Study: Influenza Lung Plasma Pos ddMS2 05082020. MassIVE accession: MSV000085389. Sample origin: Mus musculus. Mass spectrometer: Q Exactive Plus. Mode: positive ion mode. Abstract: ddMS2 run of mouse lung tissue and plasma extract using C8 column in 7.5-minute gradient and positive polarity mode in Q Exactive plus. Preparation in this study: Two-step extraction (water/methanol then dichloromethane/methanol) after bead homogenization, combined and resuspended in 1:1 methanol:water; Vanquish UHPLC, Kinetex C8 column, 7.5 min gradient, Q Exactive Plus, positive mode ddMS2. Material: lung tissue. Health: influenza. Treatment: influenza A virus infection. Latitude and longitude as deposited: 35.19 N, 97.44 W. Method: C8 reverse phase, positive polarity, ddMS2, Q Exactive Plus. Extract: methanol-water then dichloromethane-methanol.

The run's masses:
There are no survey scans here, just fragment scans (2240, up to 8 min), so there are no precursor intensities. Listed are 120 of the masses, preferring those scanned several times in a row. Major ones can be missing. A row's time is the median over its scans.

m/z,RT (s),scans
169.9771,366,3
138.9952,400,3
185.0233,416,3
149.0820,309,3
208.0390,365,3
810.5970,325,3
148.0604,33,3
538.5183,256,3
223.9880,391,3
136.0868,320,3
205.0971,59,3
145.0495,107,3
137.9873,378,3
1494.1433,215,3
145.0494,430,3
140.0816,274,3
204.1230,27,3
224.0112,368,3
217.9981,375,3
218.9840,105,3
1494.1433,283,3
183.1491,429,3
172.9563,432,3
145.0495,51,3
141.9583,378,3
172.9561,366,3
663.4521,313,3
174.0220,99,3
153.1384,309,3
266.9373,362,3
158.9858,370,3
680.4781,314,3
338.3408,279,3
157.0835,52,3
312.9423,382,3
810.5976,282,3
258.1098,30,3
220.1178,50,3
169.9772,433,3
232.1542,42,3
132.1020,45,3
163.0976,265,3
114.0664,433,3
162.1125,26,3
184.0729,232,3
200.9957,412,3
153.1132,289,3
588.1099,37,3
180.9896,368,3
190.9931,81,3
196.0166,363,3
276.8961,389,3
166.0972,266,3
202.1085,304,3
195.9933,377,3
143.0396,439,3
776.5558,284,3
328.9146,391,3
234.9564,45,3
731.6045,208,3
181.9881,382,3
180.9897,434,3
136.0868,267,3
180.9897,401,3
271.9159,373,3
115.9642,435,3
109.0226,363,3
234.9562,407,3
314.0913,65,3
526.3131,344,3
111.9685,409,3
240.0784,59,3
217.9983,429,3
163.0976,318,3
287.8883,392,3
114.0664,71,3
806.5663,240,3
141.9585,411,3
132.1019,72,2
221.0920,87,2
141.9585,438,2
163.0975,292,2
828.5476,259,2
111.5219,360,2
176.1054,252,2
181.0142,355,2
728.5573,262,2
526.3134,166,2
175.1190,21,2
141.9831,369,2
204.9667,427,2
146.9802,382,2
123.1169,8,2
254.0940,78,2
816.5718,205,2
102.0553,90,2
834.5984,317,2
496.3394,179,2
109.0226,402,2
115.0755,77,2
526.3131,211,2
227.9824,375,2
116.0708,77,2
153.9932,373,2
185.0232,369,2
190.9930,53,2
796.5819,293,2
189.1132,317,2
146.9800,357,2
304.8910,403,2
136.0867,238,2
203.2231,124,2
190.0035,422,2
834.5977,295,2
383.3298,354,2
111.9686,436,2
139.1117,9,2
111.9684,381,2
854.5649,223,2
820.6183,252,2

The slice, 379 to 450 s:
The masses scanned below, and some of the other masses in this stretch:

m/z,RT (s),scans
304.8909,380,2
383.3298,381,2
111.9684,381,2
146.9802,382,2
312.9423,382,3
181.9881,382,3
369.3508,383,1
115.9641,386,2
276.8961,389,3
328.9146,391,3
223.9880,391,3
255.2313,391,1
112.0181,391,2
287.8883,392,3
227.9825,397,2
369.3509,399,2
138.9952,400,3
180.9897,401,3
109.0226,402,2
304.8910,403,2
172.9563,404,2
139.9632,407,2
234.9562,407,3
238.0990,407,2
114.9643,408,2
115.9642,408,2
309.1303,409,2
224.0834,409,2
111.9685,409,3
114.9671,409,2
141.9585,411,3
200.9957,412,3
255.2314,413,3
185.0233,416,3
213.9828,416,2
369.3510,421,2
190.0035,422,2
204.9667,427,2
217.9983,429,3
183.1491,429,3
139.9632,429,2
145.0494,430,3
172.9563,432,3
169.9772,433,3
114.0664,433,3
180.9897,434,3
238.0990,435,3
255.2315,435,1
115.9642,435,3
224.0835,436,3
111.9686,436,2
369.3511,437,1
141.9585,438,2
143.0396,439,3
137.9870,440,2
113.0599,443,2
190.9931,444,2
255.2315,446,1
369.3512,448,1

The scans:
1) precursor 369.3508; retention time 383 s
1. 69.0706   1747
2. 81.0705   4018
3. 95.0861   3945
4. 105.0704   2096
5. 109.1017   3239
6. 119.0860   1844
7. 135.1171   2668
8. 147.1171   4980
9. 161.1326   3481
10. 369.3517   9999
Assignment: Composition C27H45+; not identified further. Likely class: Steroids and steroid derivatives.
Peaks:
- 369.3517 C27H45+ (precursor)
- 161.1326 C12H17+
- 147.1171 C11H15+
- 135.1171 C10H15+
- 119.0860 C9H11+
- 109.1017 C8H13+
- 105.0704 C8H9+
- 95.0861 C7H11+
- 81.0705 C6H9+
- 69.0706 C5H9+

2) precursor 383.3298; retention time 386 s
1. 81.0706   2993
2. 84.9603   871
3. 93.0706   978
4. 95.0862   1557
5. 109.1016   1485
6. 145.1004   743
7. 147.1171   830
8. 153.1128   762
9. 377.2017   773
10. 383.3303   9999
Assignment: Composition C27H43O+; not identified further.
Peaks:
- 383.3303 C27H43O+ (precursor)
- 147.1171 C11H15+
- 109.1016 C8H13+
- 95.0862 C7H11+
- 93.0706 C7H9+
- 81.0706 C6H9+
Possible structures (probability):
- 7alpha,25-dihydroxycholesterol, CC(CCCC(C)(C)O)C1CCC2C3C(O)C=C4CC(O)CCC4(C)C3CCC12C as [M+H-2H2O]+ 22%
- alfacalcidol, C=C1C(=CC=C2CCCC3(C)C2CCC3C(C)CCCC(C)C)CC(O)CC1O as [M+H-H2O]+ 17%
- CC(C)CCCC(C)C1=CCC2C3CC=C4CC(=O)CCC4(C)C3CCC12C as [M+H]+ 5%
- other 56%

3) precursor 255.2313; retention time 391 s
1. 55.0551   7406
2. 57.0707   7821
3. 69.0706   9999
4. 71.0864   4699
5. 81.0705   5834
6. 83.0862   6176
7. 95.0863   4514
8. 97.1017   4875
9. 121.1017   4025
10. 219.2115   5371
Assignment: Composition C16H31O2+; not identified further. Likely class: Fatty Acyls.
Peaks:
- 219.2115 C16H27+
- 121.1017 C9H13+
- 97.1017 C7H13+
- 95.0863 C7H11+
- 83.0862 C6H11+
- 81.0705 C6H9+
- 71.0864 C5H11+
- 69.0706 C5H9+
- 57.0707 C4H9+
- 55.0551 C4H7+

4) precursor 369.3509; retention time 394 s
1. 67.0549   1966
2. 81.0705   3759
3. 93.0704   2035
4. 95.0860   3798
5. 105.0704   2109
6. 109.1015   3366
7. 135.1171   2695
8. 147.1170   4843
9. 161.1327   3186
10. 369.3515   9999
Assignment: Composition C27H45+; not identified further.
Peaks:
- 369.3515 C27H45+ (precursor)
- 161.1327 C12H17+
- 147.1170 C11H15+
- 135.1171 C10H15+
- 109.1015 C8H13+
- 105.0704 C8H9+
- 95.0860 C7H11+
- 93.0704 C7H9+
- 81.0705 C6H9+
- 67.0549 C5H7+

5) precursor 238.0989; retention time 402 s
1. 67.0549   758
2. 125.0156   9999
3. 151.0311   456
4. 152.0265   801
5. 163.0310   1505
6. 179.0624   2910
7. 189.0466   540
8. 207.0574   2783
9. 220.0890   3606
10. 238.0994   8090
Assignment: [M+H]+ of Ketamine (C13H16ClNO); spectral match. CNC1(c2ccccc2Cl)CCCCC1=O A positional isomer or stereoisomer could give the same spectrum. Belongs to Benzenoids > Benzene and substituted derivatives.
Peaks:
- 238.0994 C13H17ClNO+ (precursor)
- 220.0890 C13H15ClN+
- 207.0574 C12H12ClO+
- 189.0466 C12H10Cl+
- 179.0624 C11H12Cl+
- 163.0310 C10H8Cl+
- 152.0265 C8H7ClN+
- 151.0311 C9H8Cl+
- 125.0156 C7H6Cl+ chlorobenzyl
- 67.0549 C5H7+

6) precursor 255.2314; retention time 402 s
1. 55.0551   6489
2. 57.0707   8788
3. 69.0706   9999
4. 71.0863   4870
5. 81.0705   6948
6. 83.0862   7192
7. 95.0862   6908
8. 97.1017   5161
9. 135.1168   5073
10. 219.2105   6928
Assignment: Composition C16H31O2+; not identified further. Likely class: Fatty Acyls.
Peaks:
- 135.1168 C10H15+
- 97.1017 C7H13+
- 95.0862 C7H11+
- 83.0862 C6H11+
- 81.0705 C6H9+
- 71.0863 C5H11+
- 69.0706 C5H9+
- 57.0707 C4H9+
- 55.0551 C4H7+

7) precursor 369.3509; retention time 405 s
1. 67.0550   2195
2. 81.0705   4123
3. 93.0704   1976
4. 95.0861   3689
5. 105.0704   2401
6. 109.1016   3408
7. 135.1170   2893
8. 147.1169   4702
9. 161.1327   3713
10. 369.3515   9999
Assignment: Composition C27H45+; not identified further. Likely class: Steroids and steroid derivatives.
Peaks:
- 369.3515 C27H45+ (precursor)
- 161.1327 C12H17+
- 147.1169 C11H15+
- 135.1170 C10H15+
- 109.1016 C8H13+
- 105.0704 C8H9+
- 95.0861 C7H11+
- 93.0704 C7H9+
- 81.0705 C6H9+
- 67.0550 C5H7+

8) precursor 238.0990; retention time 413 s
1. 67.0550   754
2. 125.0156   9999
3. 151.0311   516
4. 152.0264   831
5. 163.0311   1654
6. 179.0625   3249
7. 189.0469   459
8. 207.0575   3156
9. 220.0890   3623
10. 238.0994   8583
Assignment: [M+H]+, C13H16ClNO, CNC1(c2ccccc2Cl)CCCCC1=O, Ketamine [level 2].
Peaks:
- 238.0994 C13H17ClNO+ (precursor)
- 220.0890 C13H15ClN+
- 207.0575 C12H12ClO+
- 189.0469 C12H10Cl+
- 179.0625 C11H12Cl+
- 163.0311 C10H8Cl+
- 152.0264 C8H7ClN+
- 151.0311 C9H8Cl+
- 125.0156 C7H6Cl+ chlorobenzyl
- 67.0550 C5H7+

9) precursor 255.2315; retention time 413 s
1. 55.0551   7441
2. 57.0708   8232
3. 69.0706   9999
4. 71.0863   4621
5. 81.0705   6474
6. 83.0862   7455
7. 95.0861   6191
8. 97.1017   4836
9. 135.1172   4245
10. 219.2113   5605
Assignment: Composition C16H31O2+; not identified further. Likely class: Fatty Acyls.
Peaks:
- 219.2113 C16H27+
- 135.1172 C10H15+
- 97.1017 C7H13+
- 95.0861 C7H11+
- 83.0862 C6H11+
- 81.0705 C6H9+
- 71.0863 C5H11+
- 69.0706 C5H9+
- 57.0708 C4H9+
- 55.0551 C4H7+

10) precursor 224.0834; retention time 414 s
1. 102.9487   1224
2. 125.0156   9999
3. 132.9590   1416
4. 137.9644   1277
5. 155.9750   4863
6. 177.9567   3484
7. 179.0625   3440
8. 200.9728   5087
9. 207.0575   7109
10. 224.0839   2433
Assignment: Composition C12H15ClNO+; not identified further. Likely class: Benzene and substituted derivatives.
Peaks:
- 224.0839 C12H15ClNO+ (precursor)
- 207.0575 C12H12ClO+
- 179.0625 C11H12Cl+
- 125.0156 C7H6Cl+

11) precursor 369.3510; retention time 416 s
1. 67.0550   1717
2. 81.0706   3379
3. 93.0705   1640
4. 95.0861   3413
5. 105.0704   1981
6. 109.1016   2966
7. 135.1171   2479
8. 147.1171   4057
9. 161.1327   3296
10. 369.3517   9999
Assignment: Composition C27H45+; not identified further. Likely class: Steroids and steroid derivatives.
Peaks:
- 369.3517 C27H45+ (precursor)
- 161.1327 C12H17+
- 147.1171 C11H15+
- 135.1171 C10H15+
- 109.1016 C8H13+
- 105.0704 C8H9+
- 95.0861 C7H11+
- 93.0705 C7H9+
- 81.0706 C6H9+
- 67.0550 C5H7+

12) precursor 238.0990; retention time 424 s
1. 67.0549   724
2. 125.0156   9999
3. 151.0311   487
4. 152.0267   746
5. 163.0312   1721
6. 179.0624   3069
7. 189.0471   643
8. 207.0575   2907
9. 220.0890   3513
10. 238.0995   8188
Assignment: C13H16ClNO, seen as [M+H]+. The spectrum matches Ketamine, CNC1(c2ccccc2Cl)CCCCC1=O (MSI level 2). (Benzene and substituted derivatives).
Peaks:
- 238.0995 C13H17ClNO+ (precursor)
- 220.0890 C13H15ClN+
- 207.0575 C12H12ClO+
- 189.0471 C12H10Cl+
- 179.0624 C11H12Cl+
- 163.0312 C10H8Cl+
- 152.0267 C8H7ClN+
- 151.0311 C9H8Cl+
- 125.0156 C7H6Cl+ chlorobenzyl
- 67.0549 C5H7+

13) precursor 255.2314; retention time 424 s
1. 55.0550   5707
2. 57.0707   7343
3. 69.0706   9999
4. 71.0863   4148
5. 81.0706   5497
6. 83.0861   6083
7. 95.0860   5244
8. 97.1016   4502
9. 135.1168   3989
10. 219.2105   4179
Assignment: Composition C16H31O2+; not identified further.
Peaks:
- 135.1168 C10H15+
- 97.1016 C7H13+
- 95.0860 C7H11+
- 83.0861 C6H11+
- 81.0706 C6H9+
- 71.0863 C5H11+
- 69.0706 C5H9+
- 57.0707 C4H9+
- 55.0550 C4H7+

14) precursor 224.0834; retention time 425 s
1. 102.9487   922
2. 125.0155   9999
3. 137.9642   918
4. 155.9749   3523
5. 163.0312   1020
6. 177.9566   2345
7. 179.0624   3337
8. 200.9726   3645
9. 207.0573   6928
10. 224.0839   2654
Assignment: Composition C12H15ClNO+; not identified further. Likely class: Benzene and substituted derivatives.
Peaks:
- 224.0839 C12H15ClNO+ (precursor)
- 207.0573 C12H12ClO+
- 179.0624 C11H12Cl+
- 163.0312 C10H8Cl+
- 125.0155 C7H6Cl+

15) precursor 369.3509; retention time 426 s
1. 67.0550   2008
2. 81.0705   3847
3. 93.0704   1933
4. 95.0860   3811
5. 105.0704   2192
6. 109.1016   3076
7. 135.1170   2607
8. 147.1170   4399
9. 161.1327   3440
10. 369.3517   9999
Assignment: Composition C27H45+; not identified further. Likely class: Steroids and steroid derivatives.
Peaks:
- 369.3517 C27H45+ (precursor)
- 161.1327 C12H17+
- 147.1170 C11H15+
- 135.1170 C10H15+
- 109.1016 C8H13+
- 105.0704 C8H9+
- 95.0860 C7H11+
- 93.0704 C7H9+
- 81.0705 C6H9+
- 67.0550 C5H7+

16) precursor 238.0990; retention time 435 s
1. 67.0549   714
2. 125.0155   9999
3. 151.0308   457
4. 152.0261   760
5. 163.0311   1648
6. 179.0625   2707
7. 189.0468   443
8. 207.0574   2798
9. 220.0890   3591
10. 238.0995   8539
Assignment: Neutral formula C13H16ClNO ([M+H]+); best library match Ketamine, SMILES CNC1(c2ccccc2Cl)CCCCC1=O.
Peaks:
- 238.0995 C13H17ClNO+ (precursor)
- 220.0890 C13H15ClN+
- 207.0574 C12H12ClO+
- 189.0468 C12H10Cl+
- 179.0625 C11H12Cl+
- 163.0311 C10H8Cl+
- 152.0261 C8H7ClN+
- 151.0308 C9H8Cl+
- 125.0155 C7H6Cl+ chlorobenzyl
- 67.0549 C5H7+

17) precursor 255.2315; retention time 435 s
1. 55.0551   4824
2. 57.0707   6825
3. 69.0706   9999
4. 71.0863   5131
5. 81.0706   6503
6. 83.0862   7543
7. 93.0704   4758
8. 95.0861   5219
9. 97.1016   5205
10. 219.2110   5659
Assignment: Composition C16H31O2+; not identified further. Likely class: Fatty Acyls.
Peaks:
- 219.2110 C16H27+
- 97.1016 C7H13+
- 95.0861 C7H11+
- 93.0704 C7H9+
- 83.0862 C6H11+
- 81.0706 C6H9+
- 71.0863 C5H11+
- 69.0706 C5H9+
- 57.0707 C4H9+
- 55.0551 C4H7+

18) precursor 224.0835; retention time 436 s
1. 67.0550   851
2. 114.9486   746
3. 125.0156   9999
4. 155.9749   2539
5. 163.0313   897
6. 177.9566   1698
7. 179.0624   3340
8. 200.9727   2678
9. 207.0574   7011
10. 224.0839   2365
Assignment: Composition C12H15ClNO+; not identified further. Likely class: Benzene and substituted derivatives.
Peaks:
- 224.0839 C12H15ClNO+ (precursor)
- 207.0574 C12H12ClO+
- 179.0624 C11H12Cl+
- 163.0313 C10H8Cl+
- 125.0156 C7H6Cl+
- 67.0550 C5H7+

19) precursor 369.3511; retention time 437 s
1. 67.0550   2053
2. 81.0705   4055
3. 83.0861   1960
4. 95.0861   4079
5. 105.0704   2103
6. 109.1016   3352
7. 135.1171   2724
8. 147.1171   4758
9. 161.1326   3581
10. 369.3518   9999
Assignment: Composition C27H45+; not identified further. Likely class: Steroids and steroid derivatives.
Peaks:
- 369.3518 C27H45+ (precursor)
- 161.1326 C12H17+
- 147.1171 C11H15+
- 135.1171 C10H15+
- 109.1016 C8H13+
- 105.0704 C8H9+
- 95.0861 C7H11+
- 83.0861 C6H11+
- 81.0705 C6H9+
- 67.0550 C5H7+

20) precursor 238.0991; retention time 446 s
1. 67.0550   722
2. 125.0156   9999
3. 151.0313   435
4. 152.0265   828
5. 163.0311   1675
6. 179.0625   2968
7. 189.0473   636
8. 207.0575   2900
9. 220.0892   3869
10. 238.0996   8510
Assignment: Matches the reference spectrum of Ketamine. Formula C13H16ClNO, ion [M+H]+, structure C1(NC)(c2ccccc2Cl)CCCCC1=O. No standard was run, so an isomer is possible. Compound class: Benzene and substituted derivatives.
Peaks:
- 238.0996 C13H17ClNO+ (precursor)
- 220.0892 C13H15ClN+
- 207.0575 C12H12ClO+
- 189.0473 C12H10Cl+
- 179.0625 C11H12Cl+
- 163.0311 C10H8Cl+
- 152.0265 C8H7ClN+
- 151.0313 C9H8Cl+
- 125.0156 C7H6Cl+ chlorobenzyl
- 67.0550 C5H7+

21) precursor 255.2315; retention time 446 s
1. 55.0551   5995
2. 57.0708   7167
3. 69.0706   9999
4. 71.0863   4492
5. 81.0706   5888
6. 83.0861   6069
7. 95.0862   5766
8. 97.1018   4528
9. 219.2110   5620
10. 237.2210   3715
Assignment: Composition C16H31O2+; not identified further. Likely class: Fatty Acyls.
Peaks:
- 219.2110 C16H27+
- 97.1018 C7H13+
- 95.0862 C7H11+
- 83.0861 C6H11+
- 81.0706 C6H9+
- 71.0863 C5H11+
- 69.0706 C5H9+
- 57.0708 C4H9+
- 55.0551 C4H7+

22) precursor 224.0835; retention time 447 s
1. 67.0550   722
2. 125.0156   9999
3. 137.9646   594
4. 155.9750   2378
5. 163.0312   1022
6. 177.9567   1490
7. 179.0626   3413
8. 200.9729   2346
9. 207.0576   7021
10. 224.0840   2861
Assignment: Composition C12H15ClNO+; not identified further. Likely class: Benzene and substituted derivatives.
Peaks:
- 224.0840 C12H15ClNO+ (precursor)
- 207.0576 C12H12ClO+
- 179.0626 C11H12Cl+
- 163.0312 C10H8Cl+
- 125.0156 C7H6Cl+
- 67.0550 C5H7+

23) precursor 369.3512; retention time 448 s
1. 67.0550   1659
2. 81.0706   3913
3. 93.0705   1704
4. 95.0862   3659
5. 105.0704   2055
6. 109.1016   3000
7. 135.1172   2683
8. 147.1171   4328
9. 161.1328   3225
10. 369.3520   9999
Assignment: Composition C27H45+; not identified further. Likely class: Steroids and steroid derivatives.
Peaks:
- 369.3520 C27H45+ (precursor)
- 161.1328 C12H17+
- 147.1171 C11H15+
- 135.1172 C10H15+
- 109.1016 C8H13+
- 105.0704 C8H9+
- 95.0862 C7H11+
- 93.0705 C7H9+
- 81.0706 C6H9+
- 67.0550 C5H7+

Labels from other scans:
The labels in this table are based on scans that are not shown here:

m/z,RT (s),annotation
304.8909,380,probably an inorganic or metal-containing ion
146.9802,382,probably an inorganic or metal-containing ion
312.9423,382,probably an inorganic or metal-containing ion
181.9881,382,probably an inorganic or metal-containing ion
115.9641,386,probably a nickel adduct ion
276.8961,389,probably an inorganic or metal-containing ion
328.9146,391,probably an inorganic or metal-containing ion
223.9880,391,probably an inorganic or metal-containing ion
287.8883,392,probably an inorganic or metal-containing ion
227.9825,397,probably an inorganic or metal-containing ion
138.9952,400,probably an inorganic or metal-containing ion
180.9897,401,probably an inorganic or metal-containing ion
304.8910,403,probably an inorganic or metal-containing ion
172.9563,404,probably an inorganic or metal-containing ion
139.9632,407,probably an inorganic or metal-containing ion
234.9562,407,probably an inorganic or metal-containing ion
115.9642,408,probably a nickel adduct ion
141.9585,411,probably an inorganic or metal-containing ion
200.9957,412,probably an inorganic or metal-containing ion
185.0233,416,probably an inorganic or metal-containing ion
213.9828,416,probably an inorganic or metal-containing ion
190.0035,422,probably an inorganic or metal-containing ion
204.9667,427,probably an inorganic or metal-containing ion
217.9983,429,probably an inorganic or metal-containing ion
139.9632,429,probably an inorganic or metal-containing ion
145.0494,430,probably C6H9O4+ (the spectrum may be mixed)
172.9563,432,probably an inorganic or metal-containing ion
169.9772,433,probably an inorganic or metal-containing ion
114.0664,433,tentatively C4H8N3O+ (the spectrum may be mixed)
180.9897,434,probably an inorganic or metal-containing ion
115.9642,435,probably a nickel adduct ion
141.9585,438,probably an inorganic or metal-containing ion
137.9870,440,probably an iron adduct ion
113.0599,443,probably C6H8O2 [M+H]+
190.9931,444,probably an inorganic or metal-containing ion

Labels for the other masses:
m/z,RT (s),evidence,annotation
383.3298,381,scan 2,C27H43O+
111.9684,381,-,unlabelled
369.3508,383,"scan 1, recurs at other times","C27H45+ (perhaps background, or a peak's tail)"
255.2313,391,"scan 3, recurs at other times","C16H31O2+ (perhaps background, or a peak's tail)"
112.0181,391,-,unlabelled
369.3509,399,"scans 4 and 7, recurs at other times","C27H45+ (perhaps background, or a peak's tail)"
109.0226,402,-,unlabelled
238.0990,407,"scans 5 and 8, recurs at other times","putatively Ketamine, C13H16ClNO [M+H]+ (perhaps background, or a peak's tail)"
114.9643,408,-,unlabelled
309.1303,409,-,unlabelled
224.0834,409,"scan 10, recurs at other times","C12H15ClNO+ (perhaps background, or a peak's tail)"
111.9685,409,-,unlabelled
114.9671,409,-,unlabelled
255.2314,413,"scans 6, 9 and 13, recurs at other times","C16H31O2+ (perhaps background, or a peak's tail)"
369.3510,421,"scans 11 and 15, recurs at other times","C27H45+ (perhaps background, or a peak's tail)"
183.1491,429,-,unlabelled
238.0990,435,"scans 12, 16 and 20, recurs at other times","putatively Ketamine, C13H16ClNO [M+H]+ (perhaps background, or a peak's tail)"
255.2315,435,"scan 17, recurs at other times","C16H31O2+ (perhaps background, or a peak's tail)"
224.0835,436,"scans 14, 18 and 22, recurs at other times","C12H15ClNO+ (perhaps background, or a peak's tail)"
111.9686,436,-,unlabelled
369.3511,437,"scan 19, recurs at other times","C27H45+ (perhaps background, or a peak's tail)"
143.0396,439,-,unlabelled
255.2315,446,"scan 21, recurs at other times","C16H31O2+ (perhaps background, or a peak's tail)"
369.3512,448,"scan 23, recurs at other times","C27H45+ (perhaps background, or a peak's tail)"